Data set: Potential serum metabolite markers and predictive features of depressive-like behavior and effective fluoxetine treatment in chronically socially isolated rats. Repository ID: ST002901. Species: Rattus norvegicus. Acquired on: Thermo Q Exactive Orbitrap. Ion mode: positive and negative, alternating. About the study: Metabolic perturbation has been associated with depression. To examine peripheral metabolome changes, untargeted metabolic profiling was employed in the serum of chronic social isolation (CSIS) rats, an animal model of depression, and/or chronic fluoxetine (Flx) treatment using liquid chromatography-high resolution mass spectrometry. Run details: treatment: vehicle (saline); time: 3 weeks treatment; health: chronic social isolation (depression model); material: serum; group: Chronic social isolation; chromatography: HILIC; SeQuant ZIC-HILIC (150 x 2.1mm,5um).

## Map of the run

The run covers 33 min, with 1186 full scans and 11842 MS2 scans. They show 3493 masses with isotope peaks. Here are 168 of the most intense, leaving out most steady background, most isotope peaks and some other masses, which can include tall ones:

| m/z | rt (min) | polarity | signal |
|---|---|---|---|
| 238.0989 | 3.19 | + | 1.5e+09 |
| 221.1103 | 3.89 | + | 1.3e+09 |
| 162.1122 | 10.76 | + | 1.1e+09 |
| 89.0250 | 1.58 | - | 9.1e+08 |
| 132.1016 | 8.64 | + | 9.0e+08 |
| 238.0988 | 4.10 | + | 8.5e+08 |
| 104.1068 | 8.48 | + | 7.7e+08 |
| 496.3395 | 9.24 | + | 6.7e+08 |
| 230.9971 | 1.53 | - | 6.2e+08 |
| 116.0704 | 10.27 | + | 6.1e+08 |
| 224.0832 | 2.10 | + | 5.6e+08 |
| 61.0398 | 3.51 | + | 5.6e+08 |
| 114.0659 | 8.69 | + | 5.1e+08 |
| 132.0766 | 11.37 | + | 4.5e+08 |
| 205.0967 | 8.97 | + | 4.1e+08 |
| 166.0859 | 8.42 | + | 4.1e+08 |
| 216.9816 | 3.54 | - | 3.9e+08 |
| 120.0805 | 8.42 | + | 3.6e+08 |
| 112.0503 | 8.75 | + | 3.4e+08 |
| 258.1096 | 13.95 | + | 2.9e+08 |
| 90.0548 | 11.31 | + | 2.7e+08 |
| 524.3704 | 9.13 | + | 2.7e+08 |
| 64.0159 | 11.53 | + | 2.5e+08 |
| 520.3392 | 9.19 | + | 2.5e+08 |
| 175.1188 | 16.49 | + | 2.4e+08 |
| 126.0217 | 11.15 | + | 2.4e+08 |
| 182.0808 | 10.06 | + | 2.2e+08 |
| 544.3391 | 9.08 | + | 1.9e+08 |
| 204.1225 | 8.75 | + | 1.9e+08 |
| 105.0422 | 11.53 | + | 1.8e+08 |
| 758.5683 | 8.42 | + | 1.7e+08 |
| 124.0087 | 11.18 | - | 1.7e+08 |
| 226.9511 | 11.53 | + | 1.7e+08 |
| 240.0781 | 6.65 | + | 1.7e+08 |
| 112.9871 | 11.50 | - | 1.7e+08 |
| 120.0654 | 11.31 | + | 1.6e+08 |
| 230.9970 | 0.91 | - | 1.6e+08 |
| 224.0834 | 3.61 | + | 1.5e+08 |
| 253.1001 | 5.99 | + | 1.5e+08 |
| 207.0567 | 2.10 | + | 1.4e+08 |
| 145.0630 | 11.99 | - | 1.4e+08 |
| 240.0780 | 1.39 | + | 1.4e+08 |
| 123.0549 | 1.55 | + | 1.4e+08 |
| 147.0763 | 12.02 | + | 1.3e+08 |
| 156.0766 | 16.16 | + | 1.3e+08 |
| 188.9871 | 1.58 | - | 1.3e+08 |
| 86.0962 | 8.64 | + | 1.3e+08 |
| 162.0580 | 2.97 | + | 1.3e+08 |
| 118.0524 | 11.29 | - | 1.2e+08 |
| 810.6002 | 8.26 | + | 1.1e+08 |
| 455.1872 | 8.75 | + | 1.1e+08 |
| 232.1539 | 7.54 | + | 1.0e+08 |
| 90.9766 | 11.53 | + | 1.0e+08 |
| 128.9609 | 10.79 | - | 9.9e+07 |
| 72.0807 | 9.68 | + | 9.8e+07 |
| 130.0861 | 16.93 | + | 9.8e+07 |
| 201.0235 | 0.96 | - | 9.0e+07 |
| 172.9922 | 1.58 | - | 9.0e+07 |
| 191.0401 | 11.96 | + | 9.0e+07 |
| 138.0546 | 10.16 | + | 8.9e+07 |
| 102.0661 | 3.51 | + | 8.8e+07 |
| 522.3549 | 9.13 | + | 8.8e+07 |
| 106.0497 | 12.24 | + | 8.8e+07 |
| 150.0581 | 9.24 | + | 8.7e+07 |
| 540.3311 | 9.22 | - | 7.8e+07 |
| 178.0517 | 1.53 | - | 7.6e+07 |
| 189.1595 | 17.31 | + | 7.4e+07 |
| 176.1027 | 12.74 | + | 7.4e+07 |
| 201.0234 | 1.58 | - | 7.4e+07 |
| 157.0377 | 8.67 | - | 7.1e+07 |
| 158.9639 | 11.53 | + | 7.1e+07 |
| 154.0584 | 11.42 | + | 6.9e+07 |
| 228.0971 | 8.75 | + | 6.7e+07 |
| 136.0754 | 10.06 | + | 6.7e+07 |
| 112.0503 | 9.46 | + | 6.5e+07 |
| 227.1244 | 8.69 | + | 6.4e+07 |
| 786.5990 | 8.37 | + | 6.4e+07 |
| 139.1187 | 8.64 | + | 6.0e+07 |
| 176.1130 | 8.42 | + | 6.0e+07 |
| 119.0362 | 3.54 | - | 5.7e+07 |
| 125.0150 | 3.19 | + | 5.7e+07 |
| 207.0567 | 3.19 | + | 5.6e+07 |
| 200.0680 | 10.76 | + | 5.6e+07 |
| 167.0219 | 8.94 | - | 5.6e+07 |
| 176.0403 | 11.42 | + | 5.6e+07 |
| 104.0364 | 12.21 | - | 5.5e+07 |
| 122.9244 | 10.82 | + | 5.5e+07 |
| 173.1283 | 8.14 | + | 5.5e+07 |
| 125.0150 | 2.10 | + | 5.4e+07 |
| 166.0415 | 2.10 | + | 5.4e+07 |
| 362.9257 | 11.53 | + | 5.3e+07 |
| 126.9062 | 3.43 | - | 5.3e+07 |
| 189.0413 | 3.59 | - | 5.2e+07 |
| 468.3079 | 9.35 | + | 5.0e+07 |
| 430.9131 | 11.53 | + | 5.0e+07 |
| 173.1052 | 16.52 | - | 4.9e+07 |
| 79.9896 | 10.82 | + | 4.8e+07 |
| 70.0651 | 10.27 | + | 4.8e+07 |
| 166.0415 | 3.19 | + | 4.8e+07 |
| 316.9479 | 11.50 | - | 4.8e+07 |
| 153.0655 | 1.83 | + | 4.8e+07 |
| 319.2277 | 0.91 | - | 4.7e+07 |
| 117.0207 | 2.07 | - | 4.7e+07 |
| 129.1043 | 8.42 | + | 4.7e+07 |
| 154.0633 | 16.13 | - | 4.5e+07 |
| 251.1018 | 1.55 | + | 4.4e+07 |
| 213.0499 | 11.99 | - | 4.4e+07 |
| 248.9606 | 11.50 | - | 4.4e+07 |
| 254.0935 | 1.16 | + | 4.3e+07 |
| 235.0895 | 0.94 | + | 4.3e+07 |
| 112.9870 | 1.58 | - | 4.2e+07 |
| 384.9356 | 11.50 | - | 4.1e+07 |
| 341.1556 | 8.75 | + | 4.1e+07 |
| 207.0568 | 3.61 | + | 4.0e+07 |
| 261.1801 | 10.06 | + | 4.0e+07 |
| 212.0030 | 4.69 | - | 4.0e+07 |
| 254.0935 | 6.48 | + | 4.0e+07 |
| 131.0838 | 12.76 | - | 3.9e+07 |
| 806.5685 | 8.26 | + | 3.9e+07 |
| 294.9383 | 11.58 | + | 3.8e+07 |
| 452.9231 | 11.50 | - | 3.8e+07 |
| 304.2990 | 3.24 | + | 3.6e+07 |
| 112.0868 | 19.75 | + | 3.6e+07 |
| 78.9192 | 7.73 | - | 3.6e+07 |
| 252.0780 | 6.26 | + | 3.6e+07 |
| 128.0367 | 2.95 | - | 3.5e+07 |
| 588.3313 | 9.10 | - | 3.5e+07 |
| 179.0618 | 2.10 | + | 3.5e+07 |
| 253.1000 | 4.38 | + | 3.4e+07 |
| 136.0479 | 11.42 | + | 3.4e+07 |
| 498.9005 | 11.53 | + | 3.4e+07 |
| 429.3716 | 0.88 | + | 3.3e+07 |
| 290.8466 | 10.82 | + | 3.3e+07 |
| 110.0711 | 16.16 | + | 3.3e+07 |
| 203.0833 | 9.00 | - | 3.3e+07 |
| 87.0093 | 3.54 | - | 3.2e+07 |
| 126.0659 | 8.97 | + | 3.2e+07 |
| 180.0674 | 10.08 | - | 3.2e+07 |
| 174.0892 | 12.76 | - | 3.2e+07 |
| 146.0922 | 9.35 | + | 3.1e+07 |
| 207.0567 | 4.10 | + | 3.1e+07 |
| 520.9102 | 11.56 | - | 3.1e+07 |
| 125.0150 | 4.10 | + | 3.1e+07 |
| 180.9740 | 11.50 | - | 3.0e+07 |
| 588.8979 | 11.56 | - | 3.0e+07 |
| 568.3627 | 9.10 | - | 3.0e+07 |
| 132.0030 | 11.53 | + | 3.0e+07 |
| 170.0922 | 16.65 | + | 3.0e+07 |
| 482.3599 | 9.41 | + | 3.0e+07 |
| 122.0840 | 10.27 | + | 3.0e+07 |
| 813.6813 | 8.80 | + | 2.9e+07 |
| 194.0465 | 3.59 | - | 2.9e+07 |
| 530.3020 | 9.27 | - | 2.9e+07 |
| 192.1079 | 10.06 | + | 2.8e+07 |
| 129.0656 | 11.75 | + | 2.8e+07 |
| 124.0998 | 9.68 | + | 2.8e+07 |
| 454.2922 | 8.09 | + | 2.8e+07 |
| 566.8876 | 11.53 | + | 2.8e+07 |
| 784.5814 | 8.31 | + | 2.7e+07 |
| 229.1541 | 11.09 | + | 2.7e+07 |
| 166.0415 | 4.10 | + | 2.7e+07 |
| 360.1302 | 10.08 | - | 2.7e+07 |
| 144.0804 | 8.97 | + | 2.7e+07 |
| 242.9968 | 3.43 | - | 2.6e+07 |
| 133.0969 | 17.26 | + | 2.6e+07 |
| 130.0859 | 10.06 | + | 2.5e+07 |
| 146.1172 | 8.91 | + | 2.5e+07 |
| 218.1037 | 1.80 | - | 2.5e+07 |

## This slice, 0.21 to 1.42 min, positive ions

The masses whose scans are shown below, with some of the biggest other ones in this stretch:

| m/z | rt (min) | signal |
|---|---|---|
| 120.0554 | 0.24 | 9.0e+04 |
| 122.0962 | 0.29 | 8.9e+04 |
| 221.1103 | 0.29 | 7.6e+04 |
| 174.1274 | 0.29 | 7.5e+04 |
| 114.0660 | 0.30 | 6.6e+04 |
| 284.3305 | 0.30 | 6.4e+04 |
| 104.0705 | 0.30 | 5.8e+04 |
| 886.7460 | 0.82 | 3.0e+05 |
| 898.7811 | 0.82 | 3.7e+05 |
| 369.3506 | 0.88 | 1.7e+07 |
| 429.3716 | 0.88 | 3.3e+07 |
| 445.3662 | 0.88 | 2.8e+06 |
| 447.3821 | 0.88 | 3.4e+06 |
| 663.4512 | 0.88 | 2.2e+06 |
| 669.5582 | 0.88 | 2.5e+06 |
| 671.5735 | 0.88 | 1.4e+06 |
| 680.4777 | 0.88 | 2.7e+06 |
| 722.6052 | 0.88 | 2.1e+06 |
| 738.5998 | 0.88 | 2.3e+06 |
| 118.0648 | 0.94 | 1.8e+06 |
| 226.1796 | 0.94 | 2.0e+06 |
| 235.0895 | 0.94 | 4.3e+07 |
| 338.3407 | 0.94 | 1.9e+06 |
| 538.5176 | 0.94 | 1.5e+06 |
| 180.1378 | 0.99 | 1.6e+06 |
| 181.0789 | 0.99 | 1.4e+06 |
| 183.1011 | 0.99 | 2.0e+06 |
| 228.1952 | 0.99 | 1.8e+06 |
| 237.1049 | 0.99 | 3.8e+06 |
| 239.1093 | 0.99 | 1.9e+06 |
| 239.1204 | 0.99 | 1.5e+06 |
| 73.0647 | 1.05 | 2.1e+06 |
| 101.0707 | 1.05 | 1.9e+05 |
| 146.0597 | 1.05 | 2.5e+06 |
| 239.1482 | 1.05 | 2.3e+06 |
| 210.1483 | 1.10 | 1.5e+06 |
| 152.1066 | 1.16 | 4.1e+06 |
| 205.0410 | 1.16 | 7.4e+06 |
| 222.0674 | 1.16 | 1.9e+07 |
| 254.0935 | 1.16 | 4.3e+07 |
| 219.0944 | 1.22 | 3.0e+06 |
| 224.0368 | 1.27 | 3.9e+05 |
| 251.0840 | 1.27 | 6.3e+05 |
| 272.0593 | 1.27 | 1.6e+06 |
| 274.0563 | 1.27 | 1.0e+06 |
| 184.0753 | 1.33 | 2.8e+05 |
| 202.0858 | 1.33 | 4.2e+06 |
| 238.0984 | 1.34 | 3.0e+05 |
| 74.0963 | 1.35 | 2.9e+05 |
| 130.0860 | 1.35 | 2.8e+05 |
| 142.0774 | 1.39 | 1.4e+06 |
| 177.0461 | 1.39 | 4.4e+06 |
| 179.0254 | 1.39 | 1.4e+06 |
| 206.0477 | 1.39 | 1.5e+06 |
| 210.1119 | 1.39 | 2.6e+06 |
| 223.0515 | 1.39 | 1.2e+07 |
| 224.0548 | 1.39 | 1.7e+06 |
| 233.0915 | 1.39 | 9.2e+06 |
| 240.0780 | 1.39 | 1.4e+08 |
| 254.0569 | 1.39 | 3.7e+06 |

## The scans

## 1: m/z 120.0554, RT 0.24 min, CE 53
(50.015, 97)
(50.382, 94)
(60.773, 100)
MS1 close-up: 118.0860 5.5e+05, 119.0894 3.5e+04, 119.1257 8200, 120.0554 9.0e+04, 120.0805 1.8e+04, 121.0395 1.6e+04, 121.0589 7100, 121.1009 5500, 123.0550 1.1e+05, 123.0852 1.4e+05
The ion is C6H6N3+. This scan alone may not settle the call. Some main peaks are unassigned, so the spectrum may be mixed.

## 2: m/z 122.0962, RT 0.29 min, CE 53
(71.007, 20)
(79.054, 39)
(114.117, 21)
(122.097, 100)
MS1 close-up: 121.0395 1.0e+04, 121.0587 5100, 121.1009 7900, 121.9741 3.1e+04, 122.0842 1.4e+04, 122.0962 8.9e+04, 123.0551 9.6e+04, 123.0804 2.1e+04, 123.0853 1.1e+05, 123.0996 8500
The ion is C8H12N+.

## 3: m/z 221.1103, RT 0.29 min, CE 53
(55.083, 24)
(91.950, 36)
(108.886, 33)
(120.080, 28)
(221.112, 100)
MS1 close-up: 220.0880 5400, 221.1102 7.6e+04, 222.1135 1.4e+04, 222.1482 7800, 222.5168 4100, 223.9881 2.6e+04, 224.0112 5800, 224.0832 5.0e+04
The ion is C12H17N2S+. This scan alone may not settle the call.

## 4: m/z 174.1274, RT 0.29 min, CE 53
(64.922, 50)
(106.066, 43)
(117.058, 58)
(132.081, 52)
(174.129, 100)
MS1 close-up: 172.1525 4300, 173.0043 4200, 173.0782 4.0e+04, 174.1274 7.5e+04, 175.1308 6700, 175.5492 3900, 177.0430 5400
Ion C12H16N+, likely [M+H]+ of C12H15N; structure open. Confidence 0.79.
Chance of each structure for C12H15N [M+H]+: 0.09 N,N-bis(prop-2-enyl)aniline, C=CCN(CC=C)c1ccccc1 | 0.05 2-[(E)-prop-1-enyl]-1,2,3,4-tetrahydroquinoline, CC=CC1CCc2ccccc2N1 | 0.05 2,3,3a,4,5,9b-hexahydro-1H-cyclopenta[c]quinoline, c1ccc2c(c1)NCC1CCCC21 | 0.04 spiro[1,3-dihydroindole-2,1'-cyclopentane], c1ccc2c(c1)CC1(CCCC1)N2 | 0.77 other
Peak assignments: 174.129 C12H16N+ (precursor) | 132.081 C9H10N+ (C3H6 lost) | 117.058 C8H7N+• | 106.066 C7H8N+ (C5H8 lost)

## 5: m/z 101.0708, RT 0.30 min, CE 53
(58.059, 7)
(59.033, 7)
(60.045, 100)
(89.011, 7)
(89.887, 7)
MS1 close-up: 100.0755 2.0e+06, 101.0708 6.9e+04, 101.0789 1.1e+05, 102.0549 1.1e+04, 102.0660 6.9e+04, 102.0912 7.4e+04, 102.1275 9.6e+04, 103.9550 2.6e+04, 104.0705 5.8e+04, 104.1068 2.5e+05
Formula candidates: C4H9N2O+, score 0.16. The spectrum may be mixed.

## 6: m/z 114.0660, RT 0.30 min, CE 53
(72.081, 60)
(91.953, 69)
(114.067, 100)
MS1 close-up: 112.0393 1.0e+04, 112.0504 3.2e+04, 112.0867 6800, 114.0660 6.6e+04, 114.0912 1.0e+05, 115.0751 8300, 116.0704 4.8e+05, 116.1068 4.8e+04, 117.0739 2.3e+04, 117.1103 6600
Ion formula probably C4H8N3O+. This scan alone may not settle the call. The spectrum may be mixed.

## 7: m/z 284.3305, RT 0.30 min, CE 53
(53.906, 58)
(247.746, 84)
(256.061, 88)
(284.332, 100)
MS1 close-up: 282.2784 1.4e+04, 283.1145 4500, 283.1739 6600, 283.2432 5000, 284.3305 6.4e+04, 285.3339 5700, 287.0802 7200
Ion formula probably C19H42N+. Some main peaks are unassigned, so the spectrum may be mixed.

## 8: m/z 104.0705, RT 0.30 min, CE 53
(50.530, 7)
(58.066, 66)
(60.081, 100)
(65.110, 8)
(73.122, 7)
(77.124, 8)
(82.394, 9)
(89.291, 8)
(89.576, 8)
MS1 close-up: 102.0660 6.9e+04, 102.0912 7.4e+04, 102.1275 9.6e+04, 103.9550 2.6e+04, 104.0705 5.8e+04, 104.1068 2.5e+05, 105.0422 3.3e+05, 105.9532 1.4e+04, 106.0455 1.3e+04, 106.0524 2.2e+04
Ion C4H10NO2+, likely [M+H]+ of C4H9NO2; structure open. Confidence 0.86. The spectrum may be mixed.
Chance of each structure: 0.13 2-aminobutyric acid, CCC(N)C(=O)O as [M+H]+ | 0.07 N-Ethylglycine, CCNCC(=O)O as [M+H]+ | 0.05 carboxy(trimethyl)azanium, C[N+](C)(C)C(=O)O as [M]+ | 0.04 Dimethylglycine, CN(C)CC(=O)O as [M+H]+ | 0.03 N-Methyl-alanine, CNC(C)C(=O)O as [M+H]+ | 0.68 other
Peak assignments: 60.081 C3H10N+ (CO2 lost) | 58.066 C3H8N+ (CH2O2 lost)

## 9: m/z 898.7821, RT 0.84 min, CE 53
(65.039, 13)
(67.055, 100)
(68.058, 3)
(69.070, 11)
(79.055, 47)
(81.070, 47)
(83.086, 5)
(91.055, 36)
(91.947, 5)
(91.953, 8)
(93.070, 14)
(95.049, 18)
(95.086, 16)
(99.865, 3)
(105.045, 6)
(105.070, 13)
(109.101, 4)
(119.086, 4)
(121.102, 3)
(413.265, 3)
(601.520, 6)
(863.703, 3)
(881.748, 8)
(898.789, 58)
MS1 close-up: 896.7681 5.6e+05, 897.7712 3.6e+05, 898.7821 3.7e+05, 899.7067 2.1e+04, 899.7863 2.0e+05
Ion C57H104NO6+, likely [M+NH4]+ of C57H100O6; structure open. Confidence 0.94.
Peak assignments: 898.789 C57H104NO6+ (precursor) | 601.520 C39H69O4+ | 105.070 C8H9+ | 95.086 C7H11+ | 95.049 C6H7O+ | 93.070 C7H9+ | 91.055 C7H7+ | 83.086 C6H11+ | 81.070 C6H9+ | 79.055 C6H7+ | 69.070 C5H9+ | 67.055 C5H7+ | 65.039 C5H5+

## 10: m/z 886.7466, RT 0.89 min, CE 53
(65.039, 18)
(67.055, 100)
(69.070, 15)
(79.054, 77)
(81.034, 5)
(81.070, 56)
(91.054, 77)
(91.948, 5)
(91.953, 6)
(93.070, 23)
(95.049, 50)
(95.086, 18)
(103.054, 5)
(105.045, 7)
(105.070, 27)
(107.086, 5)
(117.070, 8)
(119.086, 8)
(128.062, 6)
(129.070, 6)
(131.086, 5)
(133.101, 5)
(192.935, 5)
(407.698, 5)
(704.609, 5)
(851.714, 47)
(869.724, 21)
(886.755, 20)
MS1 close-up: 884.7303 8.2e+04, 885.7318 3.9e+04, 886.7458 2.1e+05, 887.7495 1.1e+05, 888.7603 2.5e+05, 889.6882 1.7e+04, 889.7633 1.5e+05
Neutral losses: NH3 to 869.724, H2O + NH3 to 851.714.

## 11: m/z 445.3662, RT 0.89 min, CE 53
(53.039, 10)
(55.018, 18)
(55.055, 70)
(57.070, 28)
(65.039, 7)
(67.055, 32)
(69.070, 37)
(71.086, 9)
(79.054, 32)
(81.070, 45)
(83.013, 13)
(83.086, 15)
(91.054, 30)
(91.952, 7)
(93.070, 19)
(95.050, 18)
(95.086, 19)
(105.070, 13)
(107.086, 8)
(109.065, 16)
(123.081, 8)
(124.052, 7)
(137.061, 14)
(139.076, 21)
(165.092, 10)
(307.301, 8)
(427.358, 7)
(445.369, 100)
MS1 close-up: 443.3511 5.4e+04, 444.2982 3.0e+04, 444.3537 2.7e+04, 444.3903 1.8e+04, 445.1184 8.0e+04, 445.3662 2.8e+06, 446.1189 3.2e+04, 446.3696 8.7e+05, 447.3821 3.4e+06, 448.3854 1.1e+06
The ion is C29H49O3+. Confidence 0.98.
Chance of each structure for C29H48O3 [M+H]+: 0.08 Cc1c(C)c2c(c(C)c1O)CC(=O)C(C)(CCCC(C)CCCC(C)CCCC(C)C)O2 | 0.07 Cc1c(C)c2c(c(C=O)c1O)CCC(C)(CCCC(C)CCCC(C)CCCC(C)C)O2 | 0.06 Cc1cc2c(c(C)c1OC=O)CCC(C)(CCCC(C)CCCC(C)CCCC(C)C)O2 | 0.04 Cc1c(OC=O)cc2c(c1C)OC(C)(CCCC(C)CCCC(C)CCCC(C)C)CC2 | 0.04 Cc1c(O)c(C=O)c(C)c2c1CCC(C)(CCCC(C)CCCC(C)CCCC(C)C)O2 | 0.71 other
Peak assignments: 445.369 C29H49O3+ (precursor) | 427.358 C29H47O2+ (H2O lost) | 307.301 C21H39O+ (C8H10O2 lost) | 165.092 C10H13O2+ | 139.076 C8H11O2+ | 137.061 C8H9O2+ | 123.081 C8H11O+ | 109.065 C7H9O+ | 107.086 C8H11+ | 105.070 C8H9+ | 95.086 C7H11+ | 95.050 C6H7O+ | 93.070 C7H9+ | 91.054 C7H7+ | 83.086 C6H11+ | 83.013 C4H3O2+ | 81.070 C6H9+ | 79.054 C6H7+ | 71.086 C5H11+ | 69.070 C5H9+ | 67.055 C5H7+ | 65.039 C5H5+ | 57.070 C4H9+ | 55.055 C4H7+ | 55.018 C3H3O+ | 53.039 C4H5+

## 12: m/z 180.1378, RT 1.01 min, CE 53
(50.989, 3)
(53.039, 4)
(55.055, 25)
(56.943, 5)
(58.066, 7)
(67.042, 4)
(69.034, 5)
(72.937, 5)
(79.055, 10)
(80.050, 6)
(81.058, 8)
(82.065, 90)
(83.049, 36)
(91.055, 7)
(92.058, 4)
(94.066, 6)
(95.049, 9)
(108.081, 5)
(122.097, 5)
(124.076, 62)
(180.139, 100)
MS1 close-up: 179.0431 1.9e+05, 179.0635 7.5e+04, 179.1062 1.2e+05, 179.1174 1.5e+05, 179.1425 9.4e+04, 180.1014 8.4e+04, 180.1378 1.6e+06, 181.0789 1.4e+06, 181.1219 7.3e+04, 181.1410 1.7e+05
The ion is C11H18NO+. Confidence 1.00.
Peak assignments: 180.139 C11H18NO+ (precursor) | 124.076 C7H10NO+ (C4H8 lost) | 122.097 C8H12N+ (C3H6O lost) | 108.081 C7H10N+ (C4H8O lost) | 95.049 C6H7O+ (C5H11N lost) | 94.066 C6H8N+ (C5H10O lost) | 91.055 C7H7+ (C4H11NO lost) | 83.049 C5H7O+ (C6H11N lost) | 82.065 C5H8N+ (C6H10O lost) | 80.050 C5H6N+ (C6H12O lost) | 79.055 C6H7+ (C5H11NO lost) | 69.034 C4H5O+ (C7H13N lost) | 58.066 C3H8N+ (C8H10O lost) | 55.055 C4H7+ (C7H11NO lost) | 53.039 C4H5+ (C7H13NO lost)

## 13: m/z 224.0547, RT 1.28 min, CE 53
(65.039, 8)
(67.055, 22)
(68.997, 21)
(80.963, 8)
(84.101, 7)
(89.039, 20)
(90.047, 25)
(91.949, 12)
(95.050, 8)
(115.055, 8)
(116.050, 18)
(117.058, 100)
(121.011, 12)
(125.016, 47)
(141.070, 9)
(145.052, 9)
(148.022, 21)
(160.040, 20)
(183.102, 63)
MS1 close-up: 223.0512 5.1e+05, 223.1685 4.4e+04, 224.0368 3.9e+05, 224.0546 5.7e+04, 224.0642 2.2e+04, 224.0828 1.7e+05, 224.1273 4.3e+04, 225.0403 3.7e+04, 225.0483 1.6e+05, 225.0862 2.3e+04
Ion formula probably C12H12ClO2+. The selected precursor is its M+1 isotope peak. The spectrum may be mixed.

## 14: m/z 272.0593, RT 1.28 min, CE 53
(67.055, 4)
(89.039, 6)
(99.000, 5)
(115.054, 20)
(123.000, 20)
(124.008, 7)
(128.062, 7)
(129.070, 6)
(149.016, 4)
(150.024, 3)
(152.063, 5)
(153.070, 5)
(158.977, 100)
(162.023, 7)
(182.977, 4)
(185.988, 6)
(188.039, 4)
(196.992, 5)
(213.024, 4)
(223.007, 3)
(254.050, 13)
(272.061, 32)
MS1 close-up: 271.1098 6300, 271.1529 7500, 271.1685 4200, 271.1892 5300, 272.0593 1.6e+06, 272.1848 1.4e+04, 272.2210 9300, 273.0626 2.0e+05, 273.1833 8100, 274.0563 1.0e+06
Ion C13H16Cl2NO+, likely [M+H]+ of C13H15Cl2NO; structure open. Confidence 0.80. Class: Benzene and substituted derivatives.
Chance of each structure for C13H15Cl2NO [M+H]+: 0.09 CNC1(c2cccc(Cl)c2Cl)CCCCC1=O (in silico) | 0.05 CNC1(c2ccc(Cl)c(Cl)c2)CCCCC1=O (in silico) | 0.86 other
Peak assignments: 272.061 C13H16Cl2NO+ (precursor) | 254.050 C13H14Cl2N+ (H2O lost) | 196.992 C10H7Cl2+ (C3H9NO lost) | 185.988 C8H6Cl2N+ (C5H10O lost) | 158.977 C7H5Cl2+ (C6H11NO lost) | 129.070 C10H9+ (C3H7Cl2NO lost) | 123.000 C7H4Cl+ (C6H12ClNO lost) | 115.054 C9H7+ (C4H9Cl2NO lost) | 99.000 C5H4Cl+ (C8H12ClNO lost) | 89.039 C7H5+ (C6H11Cl2NO lost)

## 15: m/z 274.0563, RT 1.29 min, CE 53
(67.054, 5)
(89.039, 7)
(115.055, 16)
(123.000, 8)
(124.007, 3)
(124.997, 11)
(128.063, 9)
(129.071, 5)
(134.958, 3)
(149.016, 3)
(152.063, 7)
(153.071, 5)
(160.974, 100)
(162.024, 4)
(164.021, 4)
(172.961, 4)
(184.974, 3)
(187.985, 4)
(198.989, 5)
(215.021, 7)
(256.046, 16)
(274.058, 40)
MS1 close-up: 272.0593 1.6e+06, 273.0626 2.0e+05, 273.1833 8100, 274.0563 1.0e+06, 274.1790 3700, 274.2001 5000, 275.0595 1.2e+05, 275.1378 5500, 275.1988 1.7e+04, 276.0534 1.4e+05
Ion formula probably C13H16Cl2NO+. The selected precursor is its M+2 isotope peak.

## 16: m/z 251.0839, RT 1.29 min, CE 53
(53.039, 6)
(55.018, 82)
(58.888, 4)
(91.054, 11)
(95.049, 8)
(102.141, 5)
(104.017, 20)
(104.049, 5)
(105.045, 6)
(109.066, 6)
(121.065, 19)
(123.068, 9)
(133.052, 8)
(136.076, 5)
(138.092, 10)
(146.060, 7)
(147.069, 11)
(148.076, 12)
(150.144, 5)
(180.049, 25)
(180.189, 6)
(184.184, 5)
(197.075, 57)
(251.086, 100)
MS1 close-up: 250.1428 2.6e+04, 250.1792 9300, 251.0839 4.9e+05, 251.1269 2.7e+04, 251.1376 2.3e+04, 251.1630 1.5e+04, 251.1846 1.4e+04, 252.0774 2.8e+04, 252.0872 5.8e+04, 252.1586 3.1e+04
Ion C12H15N2O2S+, likely [M+H]+ of C12H14N2O2S; structure open. Confidence 0.70.
Chance of each structure for C12H14N2O2S [M+H]+: 0.08 Cc1cc(O)cc(C)c1N=C1NC(=O)CCS1 (in silico) | 0.05 Cc1ccc(O)c(C)c1NC1=NC(=O)CCS1 (in silico) | 0.87 other
Peak assignments: 251.086 C12H15N2O2S+ (precursor) | 197.075 C9H13N2OS+ (C3H2O lost) | 180.049 C9H10NOS+ (C3H5NO lost) | 148.076 C9H10NO+ (C3H5NOS lost) | 147.069 C9H9NO+• | 146.060 C9H8NO+ (C3H7NOS lost) | 138.092 C8H12NO+ (C4H3NOS lost) | 136.076 C8H10NO+ (C4H5NOS lost) | 133.052 C8H7NO+• | 123.068 C7H9NO+• | 121.065 C8H9O+ (C4H6N2OS lost) | 109.066 C7H9O+ (C5H6N2OS lost) | 105.045 C6H5N2+ (C6H10O2S lost) | 104.049 C7H6N+ (C5H9NO2S lost) | 104.017 C3H6NOS+ (C9H9NO lost) | 95.049 C6H7O+ (C6H8N2OS lost) | 91.054 C7H7+ (C5H8N2O2S lost) | 55.018 C3H3O+ (C9H12N2OS lost) | 53.039 C4H5+ (C8H10N2O2S lost)

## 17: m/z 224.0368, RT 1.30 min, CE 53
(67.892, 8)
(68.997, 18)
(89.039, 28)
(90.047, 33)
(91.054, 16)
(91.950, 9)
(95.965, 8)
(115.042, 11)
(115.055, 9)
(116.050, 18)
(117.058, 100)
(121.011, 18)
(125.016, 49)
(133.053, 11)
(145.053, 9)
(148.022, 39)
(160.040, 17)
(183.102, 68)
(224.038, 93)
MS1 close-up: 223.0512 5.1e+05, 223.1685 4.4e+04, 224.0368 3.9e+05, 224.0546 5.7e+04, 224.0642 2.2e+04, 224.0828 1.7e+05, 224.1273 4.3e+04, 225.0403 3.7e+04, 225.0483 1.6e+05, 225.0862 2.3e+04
Ion formula probably C10H10NO3S+. Confidence 0.70.
Chance of each structure for C10H9NO3S [M+H]+: 0.33 2-methylsulfonyl-1H-indole-3-carbaldehyde, CS(=O)(=O)c1[nH]c2ccccc2c1C=O | 0.23 3-methylsulfonyl-1H-quinolin-4-one, CS(=O)(=O)c1c[nH]c2ccccc2c1=O | 0.44 other
Peak assignments: 224.038 C10H10NO3S+ (precursor) | 160.040 C9H6NO2+ (CH4OS lost) | 148.022 C8H6NS+ (C2H4O3 lost) | 133.053 C8H7NO+• | 121.011 C7H5S+ (C3H5NO3 lost) | 117.058 C8H7N+• | 116.050 C8H6N+ (C2H4O3S lost) | 115.055 C9H7+ (CH3NO3S lost) | 115.042 C8H5N+• | 91.054 C7H7+ (C3H3NO3S lost) | 90.047 C7H6+• | 89.039 C7H5+ (C3H5NO3S lost) | 68.997 C3HO2+ (C7H9NOS lost)

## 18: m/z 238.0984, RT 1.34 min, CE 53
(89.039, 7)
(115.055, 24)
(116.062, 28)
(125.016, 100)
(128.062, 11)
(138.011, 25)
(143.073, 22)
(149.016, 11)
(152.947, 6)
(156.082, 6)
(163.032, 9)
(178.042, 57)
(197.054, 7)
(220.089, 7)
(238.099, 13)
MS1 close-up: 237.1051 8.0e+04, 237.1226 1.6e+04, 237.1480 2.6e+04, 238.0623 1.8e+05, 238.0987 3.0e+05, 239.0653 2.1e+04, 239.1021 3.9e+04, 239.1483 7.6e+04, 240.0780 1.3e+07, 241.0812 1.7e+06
Ion C13H17ClNO+, likely [M+H]+ of C13H16ClNO; structure open. Confidence 0.75.
Chance of each structure for C13H16ClNO [M+H]+: 0.44 Ketamine, CNC1(c2ccccc2Cl)CCCCC1=O | 0.05 N-[(4-chlorophenyl)-cyclohexylmethylidene]hydroxylamine, ON=C(c1ccc(Cl)cc1)C1CCCCC1 | 0.51 other
Peak assignments: 238.099 C13H17ClNO+ (precursor) | 220.089 C13H15ClN+ (H2O lost) | 178.042 C10H9ClN+ (C3H8O lost) | 163.032 C10H8Cl+ (C3H9NO lost) | 156.082 C11H10N+ | 149.016 C9H6Cl+ (C4H11NO lost) | 143.073 C10H9N+• | 138.011 C7H5ClN+ (C6H12O lost) | 128.062 C10H8+• | 125.016 C7H6Cl+ (C6H11NO lost) | 116.062 C9H8+• | 115.055 C9H7+ (C4H10ClNO lost) | 89.039 C7H5+ (C6H12ClNO lost)

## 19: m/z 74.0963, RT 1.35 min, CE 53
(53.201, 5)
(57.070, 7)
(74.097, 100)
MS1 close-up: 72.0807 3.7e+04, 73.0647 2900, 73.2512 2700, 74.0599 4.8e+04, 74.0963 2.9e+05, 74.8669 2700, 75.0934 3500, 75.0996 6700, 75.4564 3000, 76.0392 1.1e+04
The ion is C4H12N+. This scan alone may not settle the call. Confidence 0.98.
Peak assignments: 74.097 C4H12N+ (precursor) | 57.070 C4H9+ (NH3 lost)

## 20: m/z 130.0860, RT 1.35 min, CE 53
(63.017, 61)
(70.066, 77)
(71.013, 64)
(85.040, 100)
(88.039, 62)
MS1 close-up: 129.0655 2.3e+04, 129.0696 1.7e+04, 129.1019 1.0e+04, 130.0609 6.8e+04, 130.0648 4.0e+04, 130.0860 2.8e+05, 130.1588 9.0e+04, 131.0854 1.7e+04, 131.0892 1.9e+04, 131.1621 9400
The ion is C6H12NO2+. Confidence 1.00.
Chance of each structure for C6H11NO2 [M+H]+: 0.11 Methyl D-prolinate, COC(=O)C1CCCN1 | 0.04 O=C(O)CC1CCCN1 | 0.03 3-(1,3-dioxol-2-yl)propan-1-amine, NCCCC1OC=CO1 | 0.82 other
Peak assignments: 88.039 C3H6NO2+ (C3H6 lost) | 71.013 C3H3O2+ (C3H9N lost) | 70.066 C4H8N+ (C2H4O2 lost)

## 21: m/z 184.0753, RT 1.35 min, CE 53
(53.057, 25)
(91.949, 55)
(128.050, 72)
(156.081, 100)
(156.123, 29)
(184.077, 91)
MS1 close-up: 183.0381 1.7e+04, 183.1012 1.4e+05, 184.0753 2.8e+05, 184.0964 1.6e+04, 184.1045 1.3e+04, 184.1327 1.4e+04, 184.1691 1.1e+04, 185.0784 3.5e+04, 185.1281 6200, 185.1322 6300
The ion is C12H10NO+. Confidence 0.96.
Chance of each structure for C12H9NO [M+H]+: 0.12 (2-cyclopropylindol-3-ylidene)methanone, O=C=C1C(C2CC2)=Nc2ccccc21 | 0.88 other
Peak assignments: 184.077 C12H10NO+ (precursor) | 156.081 C11H10N+ (CO lost) | 128.050 C9H6N+ (C3H4O lost)

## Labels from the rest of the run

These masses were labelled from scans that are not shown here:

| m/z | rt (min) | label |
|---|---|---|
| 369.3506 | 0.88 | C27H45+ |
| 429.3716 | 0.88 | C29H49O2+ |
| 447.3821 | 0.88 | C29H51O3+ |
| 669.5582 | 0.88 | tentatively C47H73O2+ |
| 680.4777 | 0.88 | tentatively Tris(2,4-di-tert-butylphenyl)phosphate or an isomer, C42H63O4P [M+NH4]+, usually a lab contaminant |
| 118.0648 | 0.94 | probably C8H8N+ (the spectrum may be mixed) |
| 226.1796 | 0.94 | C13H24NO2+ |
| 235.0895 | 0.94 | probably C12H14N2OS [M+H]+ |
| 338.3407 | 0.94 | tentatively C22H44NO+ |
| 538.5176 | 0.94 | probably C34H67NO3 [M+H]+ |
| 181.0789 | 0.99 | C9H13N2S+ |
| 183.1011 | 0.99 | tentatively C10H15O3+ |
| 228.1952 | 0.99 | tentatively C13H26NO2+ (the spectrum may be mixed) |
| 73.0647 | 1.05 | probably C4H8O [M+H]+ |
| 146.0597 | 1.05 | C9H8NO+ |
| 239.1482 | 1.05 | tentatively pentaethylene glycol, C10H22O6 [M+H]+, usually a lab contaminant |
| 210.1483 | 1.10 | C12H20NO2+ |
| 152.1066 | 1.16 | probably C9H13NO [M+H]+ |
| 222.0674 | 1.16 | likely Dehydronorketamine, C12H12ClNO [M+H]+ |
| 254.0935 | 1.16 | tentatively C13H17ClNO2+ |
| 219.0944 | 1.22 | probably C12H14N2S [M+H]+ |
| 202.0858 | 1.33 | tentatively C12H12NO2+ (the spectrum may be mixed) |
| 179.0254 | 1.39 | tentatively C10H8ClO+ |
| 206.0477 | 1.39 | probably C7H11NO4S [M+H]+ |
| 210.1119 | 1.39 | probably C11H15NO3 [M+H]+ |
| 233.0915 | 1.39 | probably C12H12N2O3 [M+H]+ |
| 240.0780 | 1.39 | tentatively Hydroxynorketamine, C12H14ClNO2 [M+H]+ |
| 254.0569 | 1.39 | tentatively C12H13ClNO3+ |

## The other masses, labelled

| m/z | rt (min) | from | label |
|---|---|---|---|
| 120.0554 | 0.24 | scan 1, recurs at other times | probably C6H6N3+ (the spectrum may be mixed) (perhaps background, or a peak's tail) |
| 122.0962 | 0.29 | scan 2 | probably C8H12N+ |
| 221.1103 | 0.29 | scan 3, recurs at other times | probably C12H17N2S+ (perhaps background, or a peak's tail) |
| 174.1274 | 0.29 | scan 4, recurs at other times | probably C12H15N [M+H]+ (perhaps background, or a peak's tail) |
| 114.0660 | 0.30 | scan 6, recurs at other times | tentatively C4H8N3O+ (the spectrum may be mixed) (perhaps background, or a peak's tail) |
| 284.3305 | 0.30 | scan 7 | tentatively C19H42N+ (the spectrum may be mixed) |
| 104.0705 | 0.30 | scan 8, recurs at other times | probably C4H9NO2 [M+H]+ (the spectrum may be mixed) (perhaps background, or a peak's tail) |
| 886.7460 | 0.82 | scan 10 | unknown |
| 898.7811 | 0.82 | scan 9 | probably C57H100O6 [M+NH4]+ |
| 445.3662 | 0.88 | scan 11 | C29H49O3+ |
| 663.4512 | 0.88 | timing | probably [M+H]+ of the molecule that gives 680.4777 (tentatively Tris(2,4-di-tert-butylphenyl)phosphate or an isomer), usually a lab contaminant |
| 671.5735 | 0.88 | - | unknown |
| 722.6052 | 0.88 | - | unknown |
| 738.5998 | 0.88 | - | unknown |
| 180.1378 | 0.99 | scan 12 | C11H18NO+ |
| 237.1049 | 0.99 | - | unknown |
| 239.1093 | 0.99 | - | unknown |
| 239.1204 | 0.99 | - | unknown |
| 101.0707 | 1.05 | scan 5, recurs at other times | unknown (perhaps background, or a peak's tail) |
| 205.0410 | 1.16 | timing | probably [M+H-NH3]+ of the molecule that gives 222.0674 (likely Dehydronorketamine) |
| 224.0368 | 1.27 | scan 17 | tentatively C10H10NO3S+ |
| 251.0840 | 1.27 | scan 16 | probably C12H14N2O2S [M+H]+ |
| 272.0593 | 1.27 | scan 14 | probably C13H15Cl2NO [M+H]+ |
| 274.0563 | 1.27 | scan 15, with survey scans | probably an isotope peak of 272.0593 |
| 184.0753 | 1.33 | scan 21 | C12H10NO+ |
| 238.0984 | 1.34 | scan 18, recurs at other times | probably C13H16ClNO [M+H]+ (perhaps background, or a peak's tail) |
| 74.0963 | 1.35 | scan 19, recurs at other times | probably C4H12N+ (perhaps background, or a peak's tail) |
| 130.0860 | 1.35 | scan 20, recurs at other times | C6H12NO2+ (perhaps background, or a peak's tail) |
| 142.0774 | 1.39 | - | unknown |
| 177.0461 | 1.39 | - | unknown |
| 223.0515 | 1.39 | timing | probably [M+H-NH3]+ of the molecule that gives 240.0780 (tentatively Hydroxynorketamine) |
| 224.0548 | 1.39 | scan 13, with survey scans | probably an isotope peak of 223.0515 |

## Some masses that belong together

- At 0.88 min, 2 masses probably come from one molecule, tentatively Tris(2,4-di-tert-butylphenyl)phosphate or an isomer (C42H63O4P), usually a lab contaminant: 680.4777 [M+NH4]+ and 663.4512 [M+H]+.
- At 1.16 min, 2 masses probably come from one molecule, likely Dehydronorketamine (C12H12ClNO): 222.0674 [M+H]+ and 205.0410 [M+H-NH3]+.
- At 1.39 min, 2 masses probably come from one molecule, tentatively Hydroxynorketamine (C12H14ClNO2): 240.0780 [M+H]+ and 223.0515 [M+H-NH3]+.